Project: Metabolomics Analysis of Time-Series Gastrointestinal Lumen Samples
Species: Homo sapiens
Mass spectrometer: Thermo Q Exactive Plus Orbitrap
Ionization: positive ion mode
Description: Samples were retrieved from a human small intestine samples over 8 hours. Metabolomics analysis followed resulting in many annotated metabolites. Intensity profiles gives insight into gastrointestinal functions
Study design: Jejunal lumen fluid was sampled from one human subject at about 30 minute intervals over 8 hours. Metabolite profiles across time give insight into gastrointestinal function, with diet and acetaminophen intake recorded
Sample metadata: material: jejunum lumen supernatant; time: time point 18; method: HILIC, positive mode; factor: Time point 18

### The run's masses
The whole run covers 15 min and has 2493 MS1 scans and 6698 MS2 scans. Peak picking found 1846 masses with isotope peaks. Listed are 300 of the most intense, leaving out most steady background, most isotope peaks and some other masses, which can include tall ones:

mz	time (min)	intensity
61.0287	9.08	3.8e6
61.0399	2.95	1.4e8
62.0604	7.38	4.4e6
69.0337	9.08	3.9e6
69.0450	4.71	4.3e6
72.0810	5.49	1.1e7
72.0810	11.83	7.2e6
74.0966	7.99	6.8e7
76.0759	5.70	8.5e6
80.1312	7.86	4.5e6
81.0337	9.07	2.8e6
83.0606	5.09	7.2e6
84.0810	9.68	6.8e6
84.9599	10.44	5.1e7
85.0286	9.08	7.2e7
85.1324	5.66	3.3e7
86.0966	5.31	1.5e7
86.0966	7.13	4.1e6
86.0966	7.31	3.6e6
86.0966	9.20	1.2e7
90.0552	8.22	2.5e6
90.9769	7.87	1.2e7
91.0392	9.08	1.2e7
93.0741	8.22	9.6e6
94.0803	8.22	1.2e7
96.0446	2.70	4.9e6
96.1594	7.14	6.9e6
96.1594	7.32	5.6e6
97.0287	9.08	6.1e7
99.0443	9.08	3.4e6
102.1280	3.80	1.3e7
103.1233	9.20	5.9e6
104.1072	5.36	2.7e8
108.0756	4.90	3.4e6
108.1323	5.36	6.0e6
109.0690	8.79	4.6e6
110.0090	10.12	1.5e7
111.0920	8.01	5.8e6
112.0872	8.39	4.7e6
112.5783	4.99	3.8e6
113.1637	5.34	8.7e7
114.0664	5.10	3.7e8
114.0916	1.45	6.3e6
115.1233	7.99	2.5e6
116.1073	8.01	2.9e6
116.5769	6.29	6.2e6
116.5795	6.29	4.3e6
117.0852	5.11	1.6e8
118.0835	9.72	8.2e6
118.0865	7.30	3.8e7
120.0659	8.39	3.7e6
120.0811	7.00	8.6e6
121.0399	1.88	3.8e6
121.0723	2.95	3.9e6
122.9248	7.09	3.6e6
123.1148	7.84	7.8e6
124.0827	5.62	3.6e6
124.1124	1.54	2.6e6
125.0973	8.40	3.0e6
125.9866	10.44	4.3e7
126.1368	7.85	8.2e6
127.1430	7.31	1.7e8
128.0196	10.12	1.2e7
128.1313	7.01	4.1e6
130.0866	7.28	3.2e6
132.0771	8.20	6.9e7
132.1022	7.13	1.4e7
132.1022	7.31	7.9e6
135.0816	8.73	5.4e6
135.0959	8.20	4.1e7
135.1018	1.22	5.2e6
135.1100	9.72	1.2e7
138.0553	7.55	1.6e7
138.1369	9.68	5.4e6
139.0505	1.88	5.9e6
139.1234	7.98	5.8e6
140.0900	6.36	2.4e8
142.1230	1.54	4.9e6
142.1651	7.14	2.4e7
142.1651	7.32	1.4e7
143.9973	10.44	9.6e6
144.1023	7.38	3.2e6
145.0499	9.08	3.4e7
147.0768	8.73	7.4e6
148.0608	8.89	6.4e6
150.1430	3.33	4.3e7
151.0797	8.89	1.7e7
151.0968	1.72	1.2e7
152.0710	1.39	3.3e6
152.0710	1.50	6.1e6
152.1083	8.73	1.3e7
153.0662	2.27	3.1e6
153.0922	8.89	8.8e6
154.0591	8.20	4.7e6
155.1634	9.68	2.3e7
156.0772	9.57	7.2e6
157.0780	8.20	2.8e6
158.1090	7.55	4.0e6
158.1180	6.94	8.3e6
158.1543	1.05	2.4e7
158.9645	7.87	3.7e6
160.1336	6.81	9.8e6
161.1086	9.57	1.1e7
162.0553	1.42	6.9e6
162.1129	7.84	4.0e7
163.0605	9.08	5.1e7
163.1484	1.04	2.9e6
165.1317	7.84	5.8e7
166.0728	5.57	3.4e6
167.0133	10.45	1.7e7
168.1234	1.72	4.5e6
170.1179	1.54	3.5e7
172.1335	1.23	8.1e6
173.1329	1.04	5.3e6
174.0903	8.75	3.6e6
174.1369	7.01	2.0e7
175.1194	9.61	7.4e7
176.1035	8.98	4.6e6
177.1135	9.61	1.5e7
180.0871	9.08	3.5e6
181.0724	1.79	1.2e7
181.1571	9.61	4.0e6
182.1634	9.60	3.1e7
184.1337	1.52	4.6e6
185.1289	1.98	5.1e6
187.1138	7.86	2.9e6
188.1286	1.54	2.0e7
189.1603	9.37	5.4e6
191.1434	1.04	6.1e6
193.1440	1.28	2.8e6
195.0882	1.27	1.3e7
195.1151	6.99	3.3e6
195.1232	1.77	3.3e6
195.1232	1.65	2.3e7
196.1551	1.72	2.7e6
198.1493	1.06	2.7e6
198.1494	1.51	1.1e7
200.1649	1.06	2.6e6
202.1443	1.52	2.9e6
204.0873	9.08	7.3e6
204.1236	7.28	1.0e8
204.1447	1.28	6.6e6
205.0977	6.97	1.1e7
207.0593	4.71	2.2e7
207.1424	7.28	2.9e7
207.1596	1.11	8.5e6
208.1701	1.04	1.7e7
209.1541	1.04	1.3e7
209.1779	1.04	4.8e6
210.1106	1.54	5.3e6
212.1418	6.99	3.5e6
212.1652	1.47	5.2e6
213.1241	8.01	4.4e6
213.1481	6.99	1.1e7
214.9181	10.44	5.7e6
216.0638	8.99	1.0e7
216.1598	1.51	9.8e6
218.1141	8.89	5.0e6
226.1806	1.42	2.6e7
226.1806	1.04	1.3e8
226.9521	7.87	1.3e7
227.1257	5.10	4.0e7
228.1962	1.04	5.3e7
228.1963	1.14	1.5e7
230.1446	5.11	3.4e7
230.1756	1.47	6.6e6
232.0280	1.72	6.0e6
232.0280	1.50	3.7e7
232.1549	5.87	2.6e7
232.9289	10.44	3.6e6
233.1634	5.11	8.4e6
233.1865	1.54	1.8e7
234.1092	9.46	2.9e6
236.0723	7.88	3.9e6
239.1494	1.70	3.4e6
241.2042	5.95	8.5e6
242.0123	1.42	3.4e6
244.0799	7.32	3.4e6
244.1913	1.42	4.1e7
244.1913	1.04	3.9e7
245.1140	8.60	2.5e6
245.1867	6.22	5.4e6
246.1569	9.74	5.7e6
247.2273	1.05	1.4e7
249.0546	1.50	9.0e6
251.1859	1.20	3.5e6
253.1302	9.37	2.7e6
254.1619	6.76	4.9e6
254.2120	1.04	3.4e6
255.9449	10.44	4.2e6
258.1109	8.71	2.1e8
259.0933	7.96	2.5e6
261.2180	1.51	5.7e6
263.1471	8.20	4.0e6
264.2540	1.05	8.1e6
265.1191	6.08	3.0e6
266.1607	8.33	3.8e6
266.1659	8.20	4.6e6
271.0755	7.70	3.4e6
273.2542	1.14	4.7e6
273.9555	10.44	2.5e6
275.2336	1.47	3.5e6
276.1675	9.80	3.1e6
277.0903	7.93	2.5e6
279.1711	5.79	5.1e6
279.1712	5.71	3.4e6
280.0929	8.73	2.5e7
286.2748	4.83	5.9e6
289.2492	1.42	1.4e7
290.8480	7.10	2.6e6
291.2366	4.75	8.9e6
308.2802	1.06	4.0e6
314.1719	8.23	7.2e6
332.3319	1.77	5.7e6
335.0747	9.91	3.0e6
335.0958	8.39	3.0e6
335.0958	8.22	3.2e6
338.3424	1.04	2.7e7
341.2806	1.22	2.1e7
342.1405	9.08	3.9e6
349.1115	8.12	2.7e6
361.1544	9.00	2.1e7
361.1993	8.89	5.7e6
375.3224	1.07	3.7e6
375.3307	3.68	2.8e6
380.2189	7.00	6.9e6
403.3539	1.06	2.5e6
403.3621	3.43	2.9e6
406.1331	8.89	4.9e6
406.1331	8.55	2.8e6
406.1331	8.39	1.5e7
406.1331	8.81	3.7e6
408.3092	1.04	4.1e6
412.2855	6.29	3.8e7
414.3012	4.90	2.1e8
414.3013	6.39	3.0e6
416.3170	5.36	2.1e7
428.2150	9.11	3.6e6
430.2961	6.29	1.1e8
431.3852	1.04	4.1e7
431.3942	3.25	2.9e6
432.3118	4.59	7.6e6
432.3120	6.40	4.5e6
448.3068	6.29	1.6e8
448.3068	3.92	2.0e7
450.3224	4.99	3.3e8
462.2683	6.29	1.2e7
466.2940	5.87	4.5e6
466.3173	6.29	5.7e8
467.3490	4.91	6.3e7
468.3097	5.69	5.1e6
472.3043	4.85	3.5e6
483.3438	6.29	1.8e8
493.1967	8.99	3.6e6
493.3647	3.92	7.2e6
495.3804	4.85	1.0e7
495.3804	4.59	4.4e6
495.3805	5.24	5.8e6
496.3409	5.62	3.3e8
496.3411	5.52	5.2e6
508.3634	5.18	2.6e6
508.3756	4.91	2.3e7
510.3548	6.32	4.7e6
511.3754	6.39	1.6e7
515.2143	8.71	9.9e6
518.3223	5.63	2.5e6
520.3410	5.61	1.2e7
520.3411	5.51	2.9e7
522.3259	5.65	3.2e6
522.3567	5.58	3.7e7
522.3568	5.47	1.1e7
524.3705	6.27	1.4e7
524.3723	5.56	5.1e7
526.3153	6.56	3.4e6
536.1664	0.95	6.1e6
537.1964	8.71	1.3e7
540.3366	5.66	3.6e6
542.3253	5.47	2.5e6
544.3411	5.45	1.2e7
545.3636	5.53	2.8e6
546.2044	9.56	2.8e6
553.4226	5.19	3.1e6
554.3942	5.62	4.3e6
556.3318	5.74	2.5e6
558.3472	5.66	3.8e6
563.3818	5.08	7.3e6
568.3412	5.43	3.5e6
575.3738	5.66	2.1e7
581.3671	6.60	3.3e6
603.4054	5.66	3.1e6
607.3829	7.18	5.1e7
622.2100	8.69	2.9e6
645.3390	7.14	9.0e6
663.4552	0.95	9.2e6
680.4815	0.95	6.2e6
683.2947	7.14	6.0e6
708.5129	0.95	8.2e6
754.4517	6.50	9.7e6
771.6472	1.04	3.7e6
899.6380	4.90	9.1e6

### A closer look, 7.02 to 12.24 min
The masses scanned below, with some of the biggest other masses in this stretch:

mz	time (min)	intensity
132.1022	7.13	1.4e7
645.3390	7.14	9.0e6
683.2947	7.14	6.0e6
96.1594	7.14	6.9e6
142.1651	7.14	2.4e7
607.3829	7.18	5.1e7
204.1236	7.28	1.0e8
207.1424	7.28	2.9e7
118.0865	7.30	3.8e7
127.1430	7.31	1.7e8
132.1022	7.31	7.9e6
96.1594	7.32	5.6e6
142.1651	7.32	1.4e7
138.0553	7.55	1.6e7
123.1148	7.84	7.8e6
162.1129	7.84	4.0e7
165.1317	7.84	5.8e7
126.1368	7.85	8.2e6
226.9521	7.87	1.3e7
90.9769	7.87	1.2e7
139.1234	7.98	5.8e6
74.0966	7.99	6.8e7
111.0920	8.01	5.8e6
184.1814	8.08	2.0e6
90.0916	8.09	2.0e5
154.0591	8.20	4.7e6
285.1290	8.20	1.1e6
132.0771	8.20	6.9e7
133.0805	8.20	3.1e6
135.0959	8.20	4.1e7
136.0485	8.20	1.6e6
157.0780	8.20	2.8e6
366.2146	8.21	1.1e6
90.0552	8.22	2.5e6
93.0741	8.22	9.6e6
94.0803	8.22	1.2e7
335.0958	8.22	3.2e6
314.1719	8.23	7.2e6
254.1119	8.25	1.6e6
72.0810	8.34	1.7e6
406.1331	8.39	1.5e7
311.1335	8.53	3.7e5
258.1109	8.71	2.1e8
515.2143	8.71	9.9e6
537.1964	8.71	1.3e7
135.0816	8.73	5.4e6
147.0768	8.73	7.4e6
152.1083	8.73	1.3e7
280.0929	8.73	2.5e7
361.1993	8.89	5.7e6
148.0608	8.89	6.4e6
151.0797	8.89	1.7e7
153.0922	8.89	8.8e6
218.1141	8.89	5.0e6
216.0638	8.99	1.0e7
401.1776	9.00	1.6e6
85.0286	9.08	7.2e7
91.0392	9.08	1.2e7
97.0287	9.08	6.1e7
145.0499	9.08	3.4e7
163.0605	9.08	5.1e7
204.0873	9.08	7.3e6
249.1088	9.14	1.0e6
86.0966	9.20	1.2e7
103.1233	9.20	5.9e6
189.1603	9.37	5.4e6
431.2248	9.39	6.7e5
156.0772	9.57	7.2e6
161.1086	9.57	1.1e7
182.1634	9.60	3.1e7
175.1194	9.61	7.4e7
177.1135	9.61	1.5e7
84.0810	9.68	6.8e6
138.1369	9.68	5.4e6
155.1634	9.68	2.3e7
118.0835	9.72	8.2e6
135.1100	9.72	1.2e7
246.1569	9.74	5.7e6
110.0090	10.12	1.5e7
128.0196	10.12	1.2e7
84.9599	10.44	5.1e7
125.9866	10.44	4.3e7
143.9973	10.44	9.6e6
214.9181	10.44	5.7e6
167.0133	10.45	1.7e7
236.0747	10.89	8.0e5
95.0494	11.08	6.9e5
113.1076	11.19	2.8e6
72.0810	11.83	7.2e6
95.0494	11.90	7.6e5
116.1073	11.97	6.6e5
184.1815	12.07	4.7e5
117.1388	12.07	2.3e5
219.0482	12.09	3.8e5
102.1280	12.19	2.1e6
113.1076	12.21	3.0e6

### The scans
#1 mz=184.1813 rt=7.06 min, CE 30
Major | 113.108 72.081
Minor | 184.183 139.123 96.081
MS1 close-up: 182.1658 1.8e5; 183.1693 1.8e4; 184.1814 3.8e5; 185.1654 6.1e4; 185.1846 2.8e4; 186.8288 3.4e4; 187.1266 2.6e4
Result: Ion formula C10H22N3+; adduct and structure open.
Peaks:
72.081 C4H10N+ (loss of C6H12N2)
96.081 C6H10N+ (loss of C4H12N2)
113.108 C6H13N2+ (loss of C4H9N)
139.123 C8H15N2+ (loss of C2H7N)
184.183 C10H22N3+ (precursor)

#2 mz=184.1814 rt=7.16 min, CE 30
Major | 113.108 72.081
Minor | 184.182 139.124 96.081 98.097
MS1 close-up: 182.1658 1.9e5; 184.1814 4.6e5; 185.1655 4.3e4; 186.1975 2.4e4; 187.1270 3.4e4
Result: Ion formula C10H22N3+; adduct and structure open.
Peaks:
72.081 C4H10N+ (loss of C6H12N2)
96.081 C6H10N+ (loss of C4H12N2)
113.108 C6H13N2+ (loss of C4H9N)
139.124 C8H15N2+ (loss of C2H7N)
184.182 C10H22N3+ (precursor)

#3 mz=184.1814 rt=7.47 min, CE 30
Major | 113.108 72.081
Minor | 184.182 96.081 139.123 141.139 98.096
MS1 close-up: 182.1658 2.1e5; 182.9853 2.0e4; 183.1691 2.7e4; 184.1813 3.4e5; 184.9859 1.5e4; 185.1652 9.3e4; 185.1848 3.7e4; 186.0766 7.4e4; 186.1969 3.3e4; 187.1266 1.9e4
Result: Ion formula C10H22N3+; adduct and structure open.
Peaks:
72.081 C4H10N+ (loss of C6H12N2)
96.081 C6H10N+ (loss of C4H12N2)
113.108 C6H13N2+ (loss of C4H9N)
139.123 C8H15N2+ (loss of C2H7N)
141.139 C8H17N2+ (loss of C2H5N)
184.182 C10H22N3+ (precursor)

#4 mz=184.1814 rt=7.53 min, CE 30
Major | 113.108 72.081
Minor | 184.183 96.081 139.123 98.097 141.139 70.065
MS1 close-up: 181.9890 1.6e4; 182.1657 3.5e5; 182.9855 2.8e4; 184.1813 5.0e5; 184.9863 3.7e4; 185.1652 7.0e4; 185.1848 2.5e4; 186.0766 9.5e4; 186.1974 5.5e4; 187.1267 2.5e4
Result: Ion formula C10H22N3+; adduct and structure open.
Peaks:
72.081 C4H10N+ (loss of C6H12N2)
96.081 C6H10N+ (loss of C4H12N2)
98.097 C6H12N+ (loss of C4H10N2)
113.108 C6H13N2+ (loss of C4H9N)
139.123 C8H15N2+ (loss of C2H7N)
141.139 C8H17N2+ (loss of C2H5N)
184.183 C10H22N3+ (precursor)

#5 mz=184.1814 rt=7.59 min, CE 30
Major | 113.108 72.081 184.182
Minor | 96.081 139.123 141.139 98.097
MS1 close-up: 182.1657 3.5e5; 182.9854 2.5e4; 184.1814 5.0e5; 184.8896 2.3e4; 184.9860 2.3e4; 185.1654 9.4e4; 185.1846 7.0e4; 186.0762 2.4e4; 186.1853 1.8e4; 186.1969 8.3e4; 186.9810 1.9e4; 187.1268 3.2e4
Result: Ion formula C10H22N3+; adduct and structure open.
Peaks:
72.081 C4H10N+ (loss of C6H12N2)
96.081 C6H10N+ (loss of C4H12N2)
98.097 C6H12N+ (loss of C4H10N2)
113.108 C6H13N2+ (loss of C4H9N)
139.123 C8H15N2+ (loss of C2H7N)
141.139 C8H17N2+ (loss of C2H5N)
184.182 C10H22N3+ (precursor)

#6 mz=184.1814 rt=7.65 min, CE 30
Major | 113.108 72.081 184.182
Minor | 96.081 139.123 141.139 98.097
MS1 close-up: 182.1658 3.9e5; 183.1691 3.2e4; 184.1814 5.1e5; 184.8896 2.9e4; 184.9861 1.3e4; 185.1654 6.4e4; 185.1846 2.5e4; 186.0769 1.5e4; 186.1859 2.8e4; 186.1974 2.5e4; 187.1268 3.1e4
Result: Ion formula C10H22N3+; adduct and structure open.
Peaks:
72.081 C4H10N+ (loss of C6H12N2)
96.081 C6H10N+ (loss of C4H12N2)
98.097 C6H12N+ (loss of C4H10N2)
113.108 C6H13N2+ (loss of C4H9N)
139.123 C8H15N2+ (loss of C2H7N)
141.139 C8H17N2+ (loss of C2H5N)
184.182 C10H22N3+ (precursor)

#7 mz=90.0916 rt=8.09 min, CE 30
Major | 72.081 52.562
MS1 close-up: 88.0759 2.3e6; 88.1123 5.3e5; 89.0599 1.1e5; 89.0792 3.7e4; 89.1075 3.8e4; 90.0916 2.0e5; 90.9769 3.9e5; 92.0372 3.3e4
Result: Ion formula C4H12NO+; adduct and structure open. This ion alone may not settle the call.
Peaks:
72.081 C4H10N+ (loss of H2O)

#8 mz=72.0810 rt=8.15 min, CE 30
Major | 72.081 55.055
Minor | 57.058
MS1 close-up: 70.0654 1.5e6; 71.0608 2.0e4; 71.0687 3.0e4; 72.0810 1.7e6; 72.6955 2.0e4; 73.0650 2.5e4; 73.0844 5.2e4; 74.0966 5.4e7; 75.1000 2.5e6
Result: Ion formula C4H10N+; adduct and structure open.
Peaks:
55.055 C4H7+ (loss of NH3)
72.081 C4H10N+ (precursor)

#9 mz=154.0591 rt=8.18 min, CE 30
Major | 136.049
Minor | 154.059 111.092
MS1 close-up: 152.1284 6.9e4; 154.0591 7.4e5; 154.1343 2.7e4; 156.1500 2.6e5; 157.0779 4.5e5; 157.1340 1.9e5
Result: Likely Creatine, CN(CC(=O)O)C(=N)N (C4H9N3O2, [M+Na]+). Class: Carboxylic acids and derivatives.
Peaks:
136.049 C4H7N3NaO+ (loss of H2O)
154.059 C4H9N3NaO2+ (precursor)
Ranked candidates for C4H9N3O2 [M+Na]+:
Creatine, CN(CC(=O)O)C(=N)N: 74%
2-carbamimidamidopropanoic acid, CC(NC(=N)N)C(=O)O: 5%
other: 21%

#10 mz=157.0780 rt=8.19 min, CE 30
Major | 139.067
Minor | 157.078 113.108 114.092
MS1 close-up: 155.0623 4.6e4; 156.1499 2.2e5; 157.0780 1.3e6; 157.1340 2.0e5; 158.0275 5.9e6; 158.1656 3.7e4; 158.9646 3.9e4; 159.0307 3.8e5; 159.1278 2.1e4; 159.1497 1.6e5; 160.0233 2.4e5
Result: Precursor loses H2O to 139.067.

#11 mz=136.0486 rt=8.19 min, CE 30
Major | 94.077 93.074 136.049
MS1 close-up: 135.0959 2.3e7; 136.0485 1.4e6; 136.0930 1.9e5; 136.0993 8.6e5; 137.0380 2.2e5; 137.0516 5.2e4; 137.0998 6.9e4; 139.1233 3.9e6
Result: Elutes with scan 9, which has this ion among its fragments, so it may be a piece formed before the scan. From this scan alone: Best ion formula, uncertain: C4H7N3NaO+. This ion alone may not settle the call. Some main peaks are unassigned, so the spectrum may be mixed.

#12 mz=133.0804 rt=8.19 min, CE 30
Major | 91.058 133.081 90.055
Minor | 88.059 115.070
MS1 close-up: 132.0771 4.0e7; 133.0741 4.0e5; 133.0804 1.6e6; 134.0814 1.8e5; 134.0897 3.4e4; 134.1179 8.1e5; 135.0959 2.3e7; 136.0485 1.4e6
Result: Ion formula C4H10N3O2+; adduct and structure open. The selected precursor is its M+1 isotope peak.

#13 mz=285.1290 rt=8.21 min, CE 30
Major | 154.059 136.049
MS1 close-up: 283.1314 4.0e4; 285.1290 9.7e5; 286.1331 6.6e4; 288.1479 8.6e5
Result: Appears at about the same time as scan 9, and together they fit one molecule, C4H9N3O2, as [M+Na]+ there and [2M+Na]+ here. [2M+Na]+ of C4H9N3O2; best candidate, uncertain: Creatine, CN(CC(=O)O)C(=N)N. Class: Carboxylic acids and derivatives. This ion alone may not settle the call.
Peaks:
136.049 C4H7N3NaO+ (loss of C4H11N3O3)
154.059 C4H9N3NaO2+ (loss of C4H9N3O2)

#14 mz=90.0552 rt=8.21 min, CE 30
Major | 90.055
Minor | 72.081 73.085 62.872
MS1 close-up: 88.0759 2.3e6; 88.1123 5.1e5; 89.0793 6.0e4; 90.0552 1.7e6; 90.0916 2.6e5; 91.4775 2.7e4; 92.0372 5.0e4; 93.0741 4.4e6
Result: Ion formula C3H8NO2+; adduct and structure open. May be an in-source fragment.

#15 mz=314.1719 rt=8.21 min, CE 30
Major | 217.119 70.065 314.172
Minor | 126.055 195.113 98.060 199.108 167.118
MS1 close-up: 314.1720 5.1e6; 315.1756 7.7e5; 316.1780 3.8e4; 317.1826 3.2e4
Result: Tentatively Pro-Pro-Thr, CC(O)C(NC(=O)C1CCCN1C(=O)C1CCCN1)C(=O)O or a related isomer (C14H23N3O5, [M+H]+). Class: Polypeptides.
Peaks:
70.065 C4H8N+
98.060 C5H8NO+
126.055 C6H8NO2+ (loss of C8H16N2O3)
195.113 C10H15N2O2+ (loss of C4H9NO3)
217.119 C9H17N2O4+ (loss of C5H7NO)
314.172 C14H24N3O5+ (precursor)

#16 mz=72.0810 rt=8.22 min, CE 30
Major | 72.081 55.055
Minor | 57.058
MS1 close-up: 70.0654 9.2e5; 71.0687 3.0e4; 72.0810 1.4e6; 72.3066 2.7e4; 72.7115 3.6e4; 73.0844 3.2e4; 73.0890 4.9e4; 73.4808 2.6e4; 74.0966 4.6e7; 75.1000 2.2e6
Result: Ion formula C4H10N+; adduct and structure open.
Peaks:
55.055 C4H7+ (loss of NH3)
72.081 C4H10N+ (precursor)

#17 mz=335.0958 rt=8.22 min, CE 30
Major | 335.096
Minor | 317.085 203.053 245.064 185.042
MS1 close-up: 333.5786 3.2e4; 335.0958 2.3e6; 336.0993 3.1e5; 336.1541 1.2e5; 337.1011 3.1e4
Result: Best ion formula, uncertain: C11H20NaO10+.
Peaks:
185.042 C6H10NaO5+ (loss of C5H10O5)
203.053 C6H12NaO6+ (loss of C5H8O4)
245.064 C8H14NaO7+ (loss of C3H6O3)
317.085 C11H18NaO9+ (loss of H2O)
335.096 C11H20NaO10+ (precursor)
Ranked candidates for C11H20O10 [M+Na]+:
Galactose-beta-1,4-xylose, OCC1OC(OC2COC(O)C(O)C2O)C(O)C(O)C1O: 12%
Arabino-galactose, OCC1OC(O)C(O)C(OC2OCC(O)C(O)C2O)C1O: 3%
2-O-b-Galactopyranosyl-xylose, OCC1OC(OC2C(O)OCC(O)C2O)C(O)C(O)C1O: 3%
other: 82%

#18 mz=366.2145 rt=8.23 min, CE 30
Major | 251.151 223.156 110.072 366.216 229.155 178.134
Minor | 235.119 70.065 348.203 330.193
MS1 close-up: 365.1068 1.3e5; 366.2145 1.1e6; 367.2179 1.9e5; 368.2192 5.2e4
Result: Ion C17H28N5O4+, likely [M+H]+ of C17H27N5O4; structure open. Class: Carboxylic acids and derivatives.
Peaks:
70.065 C4H8N+
110.072 C5H8N3+
178.134 C10H16N3+ (loss of C7H12N2O4)
223.156 C11H19N4O+ (loss of C6H9NO3)
229.155 C11H21N2O3+ (loss of C6H7N3O)
235.119 C11H15N4O2+ (loss of C6H13NO2)
251.151 C12H19N4O2+ (loss of C5H9NO2)
330.193 C17H24N5O2+ (loss of 2 H2O)
348.203 C17H26N5O3+ (loss of H2O)
366.216 C17H28N5O4+ (precursor)
Ranked candidates for C17H27N5O4 [M+H]+:
CCC(C)C(NC(=O)C(N)Cc1cnc[nH]1)C(=O)N1CCCC1C(=O)O: 17%
CC(C)CC(NC(=O)C(N)Cc1cnc[nH]1)C(=O)N1CCCC1C(=O)O: 16%
other: 67%

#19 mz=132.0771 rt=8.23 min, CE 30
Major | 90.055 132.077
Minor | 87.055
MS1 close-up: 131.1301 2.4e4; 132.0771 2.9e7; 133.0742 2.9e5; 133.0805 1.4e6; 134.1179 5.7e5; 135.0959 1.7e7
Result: Elutes with scan 9, and the two masses fit one molecule, C4H9N3O2, as [M+Na]+ there and [M+H]+ here. Likely Creatine, CN(CC(=O)O)C(=N)N (C4H9N3O2, [M+H]+). Class: Carboxylic acids and derivatives.
Peaks:
90.055 C3H8NO2+ (loss of CH2N2)
132.077 C4H10N3O2+ (precursor)
Ranked candidates for C4H9N3O2 [M+H]+:
Creatine, CN(CC(=O)O)C(=N)N: 85%
other: 15%

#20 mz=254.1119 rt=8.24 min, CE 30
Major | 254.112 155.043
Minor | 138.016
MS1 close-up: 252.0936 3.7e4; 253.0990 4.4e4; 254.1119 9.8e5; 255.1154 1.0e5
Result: Tentatively H-Val-Asn-OH, CC(C)C(N)C(=O)NC(CC(N)=O)C(=O)O or a related isomer (C9H17N3O4, [M+Na]+).
Peaks:
155.043 C4H8N2NaO3+ (loss of C5H9NO)
254.112 C9H17N3NaO4+ (precursor)

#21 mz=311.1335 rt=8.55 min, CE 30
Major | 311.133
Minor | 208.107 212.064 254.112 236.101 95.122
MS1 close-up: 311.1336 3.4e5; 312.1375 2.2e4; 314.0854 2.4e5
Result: Best ion formula, uncertain: C11H20N4NaO5+.
Peaks:
208.107 C8H15N3NaO2+ (loss of C3H5NO3)
212.064 C6H11N3NaO4+ (loss of C5H9NO)
236.101 C9H15N3NaO3+ (loss of C2H5NO2)
254.112 C9H17N3NaO4+ (loss of C2H3NO)
311.133 C11H20N4NaO5+ (precursor)
Ranked candidates for C11H20N4O5 [M+Na]+:
CC(N)C(=O)NC(C)C(=O)NC(C)C(=O)NCC(=O)O: 16%
CC(N)C(=O)NCCC(=O)NC(C)C(=O)NCC(=O)O: 8%
CC(C)C(N)C(=O)NCC(=O)NCC(=O)NCC(=O)O (in silico): 6%
other: 70%

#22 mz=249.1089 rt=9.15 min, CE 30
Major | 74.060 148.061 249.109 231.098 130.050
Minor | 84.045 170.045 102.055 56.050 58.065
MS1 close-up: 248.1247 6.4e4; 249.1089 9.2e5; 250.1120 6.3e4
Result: Tentatively Thr-Glu, CC(O)C(N)C(=O)NC(CCC(=O)O)C(=O)O or a related isomer (C9H16N2O6, [M+H]+).
Peaks:
56.050 C3H6N+ (loss of C6H11NO6)
58.065 C3H8N+ (loss of C6H9NO6)
74.060 C3H8NO+ (loss of C6H9NO5)
84.045 C4H6NO+ (loss of C5H11NO5)
102.055 C4H8NO2+ (loss of C5H9NO4)
130.050 C5H8NO3+ (loss of C4H9NO3)
148.061 C5H10NO4+ (loss of C4H7NO2)
170.045 C7H8NO4+
231.098 C9H15N2O5+ (loss of H2O)
249.109 C9H17N2O6+ (precursor)

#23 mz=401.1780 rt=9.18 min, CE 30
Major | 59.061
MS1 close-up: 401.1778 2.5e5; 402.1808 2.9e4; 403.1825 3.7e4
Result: Best ion formula, uncertain: C14H29N2O11+.
Peaks:
59.061 C2H7N2+

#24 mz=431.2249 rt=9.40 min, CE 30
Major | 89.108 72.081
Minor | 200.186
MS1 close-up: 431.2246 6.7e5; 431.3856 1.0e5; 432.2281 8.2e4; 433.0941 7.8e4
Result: Best ion formula, uncertain: C16H35N2O11+. This ion alone may not settle the call.
Peaks:
72.081 C4H10N+
89.108 C4H13N2+

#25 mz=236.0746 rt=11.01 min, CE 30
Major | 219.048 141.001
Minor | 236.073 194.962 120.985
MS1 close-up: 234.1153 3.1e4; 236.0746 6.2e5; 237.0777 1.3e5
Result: Ion formula C12H14NO2S+; adduct and structure open.
Peaks:
141.001 C6H5O2S+ (loss of C6H9N)
219.048 C12H11O2S+ (loss of NH3)
236.073 C12H14NO2S+ (precursor)

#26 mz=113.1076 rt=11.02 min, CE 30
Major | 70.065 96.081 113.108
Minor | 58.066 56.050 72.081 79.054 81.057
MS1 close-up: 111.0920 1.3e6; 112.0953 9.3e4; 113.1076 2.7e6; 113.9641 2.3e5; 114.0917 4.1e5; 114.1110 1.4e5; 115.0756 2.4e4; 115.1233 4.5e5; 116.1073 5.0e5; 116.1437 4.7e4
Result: Ion formula C6H13N2+; adduct and structure open.
Peaks:
56.050 C3H6N+ (loss of C3H7N)
58.066 C3H8N+ (loss of C3H5N)
70.065 C4H8N+ (loss of C2H5N)
72.081 C4H10N+ (loss of C2H3N)
96.081 C6H10N+ (loss of NH3)
113.108 C6H13N2+ (precursor)

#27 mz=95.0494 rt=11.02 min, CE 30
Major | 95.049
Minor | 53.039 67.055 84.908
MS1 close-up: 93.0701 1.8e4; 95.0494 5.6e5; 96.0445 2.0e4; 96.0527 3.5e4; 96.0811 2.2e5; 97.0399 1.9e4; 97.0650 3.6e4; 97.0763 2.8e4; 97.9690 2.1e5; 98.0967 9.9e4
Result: Ion formula C6H7O+; adduct and structure open.
Peaks:
53.039 C4H5+ (loss of C2H2O)
67.055 C5H7+ (loss of CO)
95.049 C6H7O+ (precursor)
Ranked candidates for C6H6O [M+H]+:
Phenol, Oc1ccccc1: 16%
bicyclo[2.2.0]hex-5-en-2-one, O=C1CC2C=CC12: 7%
other: 77%

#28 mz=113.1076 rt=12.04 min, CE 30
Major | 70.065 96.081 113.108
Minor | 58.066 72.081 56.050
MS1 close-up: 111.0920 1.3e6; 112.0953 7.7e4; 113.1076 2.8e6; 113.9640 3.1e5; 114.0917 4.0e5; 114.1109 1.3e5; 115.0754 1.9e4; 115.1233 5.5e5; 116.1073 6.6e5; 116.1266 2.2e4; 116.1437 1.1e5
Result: Ion formula C6H13N2+; adduct and structure open.
Peaks:
56.050 C3H6N+ (loss of C3H7N)
58.066 C3H8N+ (loss of C3H5N)
70.065 C4H8N+ (loss of C2H5N)
72.081 C4H10N+ (loss of C2H3N)
96.081 C6H10N+ (loss of NH3)
113.108 C6H13N2+ (precursor)

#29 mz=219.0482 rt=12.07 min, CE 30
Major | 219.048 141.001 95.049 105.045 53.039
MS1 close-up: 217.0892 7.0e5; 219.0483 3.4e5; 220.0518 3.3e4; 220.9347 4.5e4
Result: Ion C12H11O2S+, likely [M+H]+ of C12H10O2S; structure open. Class: Benzene and substituted derivatives.
Peaks:
53.039 C4H5+ (loss of C8H6O2S)
95.049 C6H7O+ (loss of C6H4OS)
141.001 C6H5O2S+ (loss of C6H6)
219.048 C12H11O2S+ (precursor)
Ranked candidates for C12H10O2S [M+H]+:
Diphenylsulfone, O=S(=O)(c1ccccc1)c1ccccc1: 47%
other: 53%

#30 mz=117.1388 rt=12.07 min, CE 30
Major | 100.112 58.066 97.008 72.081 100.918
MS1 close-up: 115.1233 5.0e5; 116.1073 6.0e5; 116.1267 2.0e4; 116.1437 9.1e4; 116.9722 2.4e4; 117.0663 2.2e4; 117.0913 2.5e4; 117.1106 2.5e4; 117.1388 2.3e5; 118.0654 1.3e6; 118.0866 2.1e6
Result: Ion C6H17N2+, likely [M+H]+ of C6H16N2; structure open. Class: Organonitrogen compounds.
Peaks:
58.066 C3H8N+ (loss of C3H9N)
72.081 C4H10N+ (loss of C2H7N)
100.112 C6H14N+ (loss of NH3)

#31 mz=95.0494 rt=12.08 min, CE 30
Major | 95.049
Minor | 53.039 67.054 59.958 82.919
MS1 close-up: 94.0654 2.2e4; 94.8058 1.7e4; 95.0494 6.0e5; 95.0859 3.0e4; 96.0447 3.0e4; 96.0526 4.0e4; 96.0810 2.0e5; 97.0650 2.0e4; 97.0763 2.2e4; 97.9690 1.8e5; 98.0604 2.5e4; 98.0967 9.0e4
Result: Ion formula C6H7O+; adduct and structure open.
Peaks:
53.039 C4H5+ (loss of C2H2O)
67.054 C5H7+ (loss of CO)
95.049 C6H7O+ (precursor)

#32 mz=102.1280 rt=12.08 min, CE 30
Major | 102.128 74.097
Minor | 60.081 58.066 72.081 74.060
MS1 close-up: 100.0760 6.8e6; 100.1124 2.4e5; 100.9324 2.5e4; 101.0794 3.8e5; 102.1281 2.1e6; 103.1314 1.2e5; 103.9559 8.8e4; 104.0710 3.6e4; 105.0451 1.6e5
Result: Ion C6H16N+, likely [M+H]+ of C6H15N; structure open. Class: Organonitrogen compounds.
Peaks:
58.066 C3H8N+ (loss of C3H8)
60.081 C3H10N+ (loss of C3H6)
72.081 C4H10N+ (loss of C2H6)
74.097 C4H12N+ (loss of C2H4)
102.128 C6H16N+ (precursor)
Ranked candidates for C6H15N [M+H]+:
Triethylamine, CCN(CC)CC: 39%
hexylamine, CCCCCCN: 5%
other: 56%

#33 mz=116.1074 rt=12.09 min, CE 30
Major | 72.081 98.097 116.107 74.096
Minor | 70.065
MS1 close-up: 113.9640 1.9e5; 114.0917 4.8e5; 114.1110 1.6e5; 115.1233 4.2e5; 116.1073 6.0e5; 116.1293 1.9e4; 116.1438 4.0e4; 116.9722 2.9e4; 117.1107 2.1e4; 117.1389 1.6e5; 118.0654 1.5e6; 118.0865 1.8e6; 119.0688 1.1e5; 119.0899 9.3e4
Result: Ion formula C6H14NO+; adduct and structure open.
Peaks:
72.081 C4H10N+ (loss of C2H4O)
74.096 C4H12N+ (loss of C2H2O)
98.097 C6H12N+ (loss of H2O)
116.107 C6H14NO+ (precursor)

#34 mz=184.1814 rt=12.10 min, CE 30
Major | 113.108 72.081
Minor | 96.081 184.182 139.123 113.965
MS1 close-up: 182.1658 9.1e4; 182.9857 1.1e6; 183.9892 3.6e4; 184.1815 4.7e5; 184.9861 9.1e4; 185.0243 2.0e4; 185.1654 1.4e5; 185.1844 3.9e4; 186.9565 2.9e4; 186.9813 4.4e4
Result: Ion formula C10H22N3+; adduct and structure open.
Peaks:
72.081 C4H10N+ (loss of C6H12N2)
96.081 C6H10N+ (loss of C4H12N2)
113.108 C6H13N2+ (loss of C4H9N)
139.123 C8H15N2+ (loss of C2H7N)
184.182 C10H22N3+ (precursor)

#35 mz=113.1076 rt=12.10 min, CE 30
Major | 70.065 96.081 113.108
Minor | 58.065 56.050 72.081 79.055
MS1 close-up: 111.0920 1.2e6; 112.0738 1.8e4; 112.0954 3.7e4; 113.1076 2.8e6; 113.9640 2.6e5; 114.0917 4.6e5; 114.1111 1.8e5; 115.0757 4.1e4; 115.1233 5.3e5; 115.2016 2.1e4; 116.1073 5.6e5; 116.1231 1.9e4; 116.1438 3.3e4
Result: Ion formula C6H13N2+; adduct and structure open.
Peaks:
56.050 C3H6N+ (loss of C3H7N)
58.065 C3H8N+ (loss of C3H5N)
70.065 C4H8N+ (loss of C2H5N)
72.081 C4H10N+ (loss of C2H3N)
96.081 C6H10N+ (loss of NH3)
113.108 C6H13N2+ (precursor)

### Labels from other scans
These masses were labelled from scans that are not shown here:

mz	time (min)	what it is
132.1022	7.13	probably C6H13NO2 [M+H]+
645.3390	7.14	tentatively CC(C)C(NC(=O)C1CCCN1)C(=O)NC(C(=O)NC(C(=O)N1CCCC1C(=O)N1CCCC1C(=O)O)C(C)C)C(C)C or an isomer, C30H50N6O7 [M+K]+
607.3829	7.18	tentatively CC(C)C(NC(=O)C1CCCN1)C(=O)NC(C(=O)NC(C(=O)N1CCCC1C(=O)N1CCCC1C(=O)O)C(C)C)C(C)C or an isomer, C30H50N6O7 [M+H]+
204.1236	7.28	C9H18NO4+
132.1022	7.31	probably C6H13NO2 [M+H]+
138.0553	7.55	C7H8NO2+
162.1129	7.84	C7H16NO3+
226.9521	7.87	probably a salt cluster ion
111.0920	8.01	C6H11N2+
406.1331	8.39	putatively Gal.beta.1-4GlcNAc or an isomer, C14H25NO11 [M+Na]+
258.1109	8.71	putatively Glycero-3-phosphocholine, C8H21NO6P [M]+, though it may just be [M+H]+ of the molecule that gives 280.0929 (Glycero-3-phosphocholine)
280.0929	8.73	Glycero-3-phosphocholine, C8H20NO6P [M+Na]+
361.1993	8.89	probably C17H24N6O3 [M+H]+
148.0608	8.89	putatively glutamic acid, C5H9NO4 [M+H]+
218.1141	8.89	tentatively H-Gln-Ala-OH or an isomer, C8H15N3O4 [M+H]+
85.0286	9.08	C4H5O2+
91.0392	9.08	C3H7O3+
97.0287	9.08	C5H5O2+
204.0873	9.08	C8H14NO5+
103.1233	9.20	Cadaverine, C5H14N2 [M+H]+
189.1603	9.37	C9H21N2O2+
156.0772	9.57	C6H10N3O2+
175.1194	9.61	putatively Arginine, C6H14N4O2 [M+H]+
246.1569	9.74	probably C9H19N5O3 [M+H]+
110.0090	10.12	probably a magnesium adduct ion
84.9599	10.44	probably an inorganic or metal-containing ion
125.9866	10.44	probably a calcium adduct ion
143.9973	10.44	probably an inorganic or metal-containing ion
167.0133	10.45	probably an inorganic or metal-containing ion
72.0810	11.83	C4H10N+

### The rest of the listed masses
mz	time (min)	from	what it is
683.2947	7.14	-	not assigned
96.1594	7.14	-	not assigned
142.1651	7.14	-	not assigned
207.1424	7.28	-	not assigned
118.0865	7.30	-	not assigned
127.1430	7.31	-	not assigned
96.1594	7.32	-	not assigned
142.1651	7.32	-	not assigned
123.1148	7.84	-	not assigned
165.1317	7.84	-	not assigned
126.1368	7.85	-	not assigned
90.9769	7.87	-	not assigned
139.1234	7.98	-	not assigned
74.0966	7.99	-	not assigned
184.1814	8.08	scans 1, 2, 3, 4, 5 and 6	C10H22N3+
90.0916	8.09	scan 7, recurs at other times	probably C4H12NO+ (perhaps background, or a peak's tail)
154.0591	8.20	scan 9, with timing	probably [M+Na]+ of the molecule that gives 132.0771 (likely Creatine)
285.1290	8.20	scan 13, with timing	probably [2M+Na]+ of the molecule that gives 132.0771 (likely Creatine)
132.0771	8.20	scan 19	likely Creatine, C4H9N3O2 [M+H]+
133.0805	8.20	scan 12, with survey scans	probably an isotope peak of 132.0771
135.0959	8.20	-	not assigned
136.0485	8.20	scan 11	tentatively C4H7N3NaO+ (the spectrum may be mixed)
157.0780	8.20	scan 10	not assigned
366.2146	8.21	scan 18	probably C17H27N5O4 [M+H]+
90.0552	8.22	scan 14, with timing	C3H8NO2+, probably an in-source fragment of the molecule that gives 132.0771 (likely Creatine)
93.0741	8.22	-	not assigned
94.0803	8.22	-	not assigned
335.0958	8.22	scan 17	tentatively C11H20NaO10+
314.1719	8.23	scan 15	tentatively Pro-Pro-Thr or an isomer, C14H23N3O5 [M+H]+
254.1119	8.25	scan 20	tentatively H-Val-Asn-OH or an isomer, C9H17N3O4 [M+Na]+
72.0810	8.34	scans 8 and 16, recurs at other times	C4H10N+ (perhaps background, or a peak's tail)
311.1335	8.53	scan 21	tentatively C11H20N4NaO5+
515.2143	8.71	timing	probably [2M+H]+ of the molecule that gives 280.0929 (Glycero-3-phosphocholine)
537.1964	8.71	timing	probably [2M+Na]+ of the molecule that gives 280.0929 (Glycero-3-phosphocholine)
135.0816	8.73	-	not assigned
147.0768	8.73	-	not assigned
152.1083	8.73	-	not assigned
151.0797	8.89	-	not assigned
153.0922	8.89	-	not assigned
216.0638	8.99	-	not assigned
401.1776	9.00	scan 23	tentatively C14H29N2O11+
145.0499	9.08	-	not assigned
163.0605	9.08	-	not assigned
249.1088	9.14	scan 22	tentatively Thr-Glu or an isomer, C9H16N2O6 [M+H]+
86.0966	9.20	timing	probably [M+H-NH3]+ of the molecule that gives 103.1233 (Cadaverine)
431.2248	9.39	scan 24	tentatively C16H35N2O11+
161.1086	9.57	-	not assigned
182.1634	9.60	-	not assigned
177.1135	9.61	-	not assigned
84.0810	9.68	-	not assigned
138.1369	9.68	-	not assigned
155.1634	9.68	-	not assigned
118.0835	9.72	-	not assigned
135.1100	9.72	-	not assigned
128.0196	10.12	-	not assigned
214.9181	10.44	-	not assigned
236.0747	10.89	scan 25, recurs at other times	C12H14NO2S+ (perhaps background, or a peak's tail)
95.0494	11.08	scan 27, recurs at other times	C6H7O+ (perhaps background, or a peak's tail)
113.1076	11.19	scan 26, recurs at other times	C6H13N2+ (perhaps background, or a peak's tail)
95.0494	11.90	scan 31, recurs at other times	C6H7O+ (perhaps background, or a peak's tail)
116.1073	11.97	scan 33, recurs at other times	C6H14NO+ (perhaps background, or a peak's tail)
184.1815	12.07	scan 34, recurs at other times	C10H22N3+ (perhaps background, or a peak's tail)
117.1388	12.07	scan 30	probably C6H16N2 [M+H]+
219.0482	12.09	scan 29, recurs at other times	probably C12H10O2S [M+H]+ (perhaps background, or a peak's tail)
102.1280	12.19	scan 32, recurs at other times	probably C6H15N [M+H]+ (perhaps background, or a peak's tail)
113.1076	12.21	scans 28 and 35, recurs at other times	C6H13N2+ (perhaps background, or a peak's tail)

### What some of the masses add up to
- At 8.20 min, 4 masses probably come from one molecule, likely Creatine (C4H9N3O2): 132.0771 [M+H]+, 154.0591 [M+Na]+, 285.1290 [2M+Na]+ and 90.0552 fragment.
- At 8.73 min, 3 masses probably come from one molecule, Glycero-3-phosphocholine (C8H20NO6P): 280.0929 [M+Na]+, 515.2143 [2M+H]+ and 537.1964 [2M+Na]+.
- At 9.20 min, 2 masses probably come from one molecule, Cadaverine (C5H14N2): 103.1233 [M+H]+ and 86.0966 [M+H-NH3]+.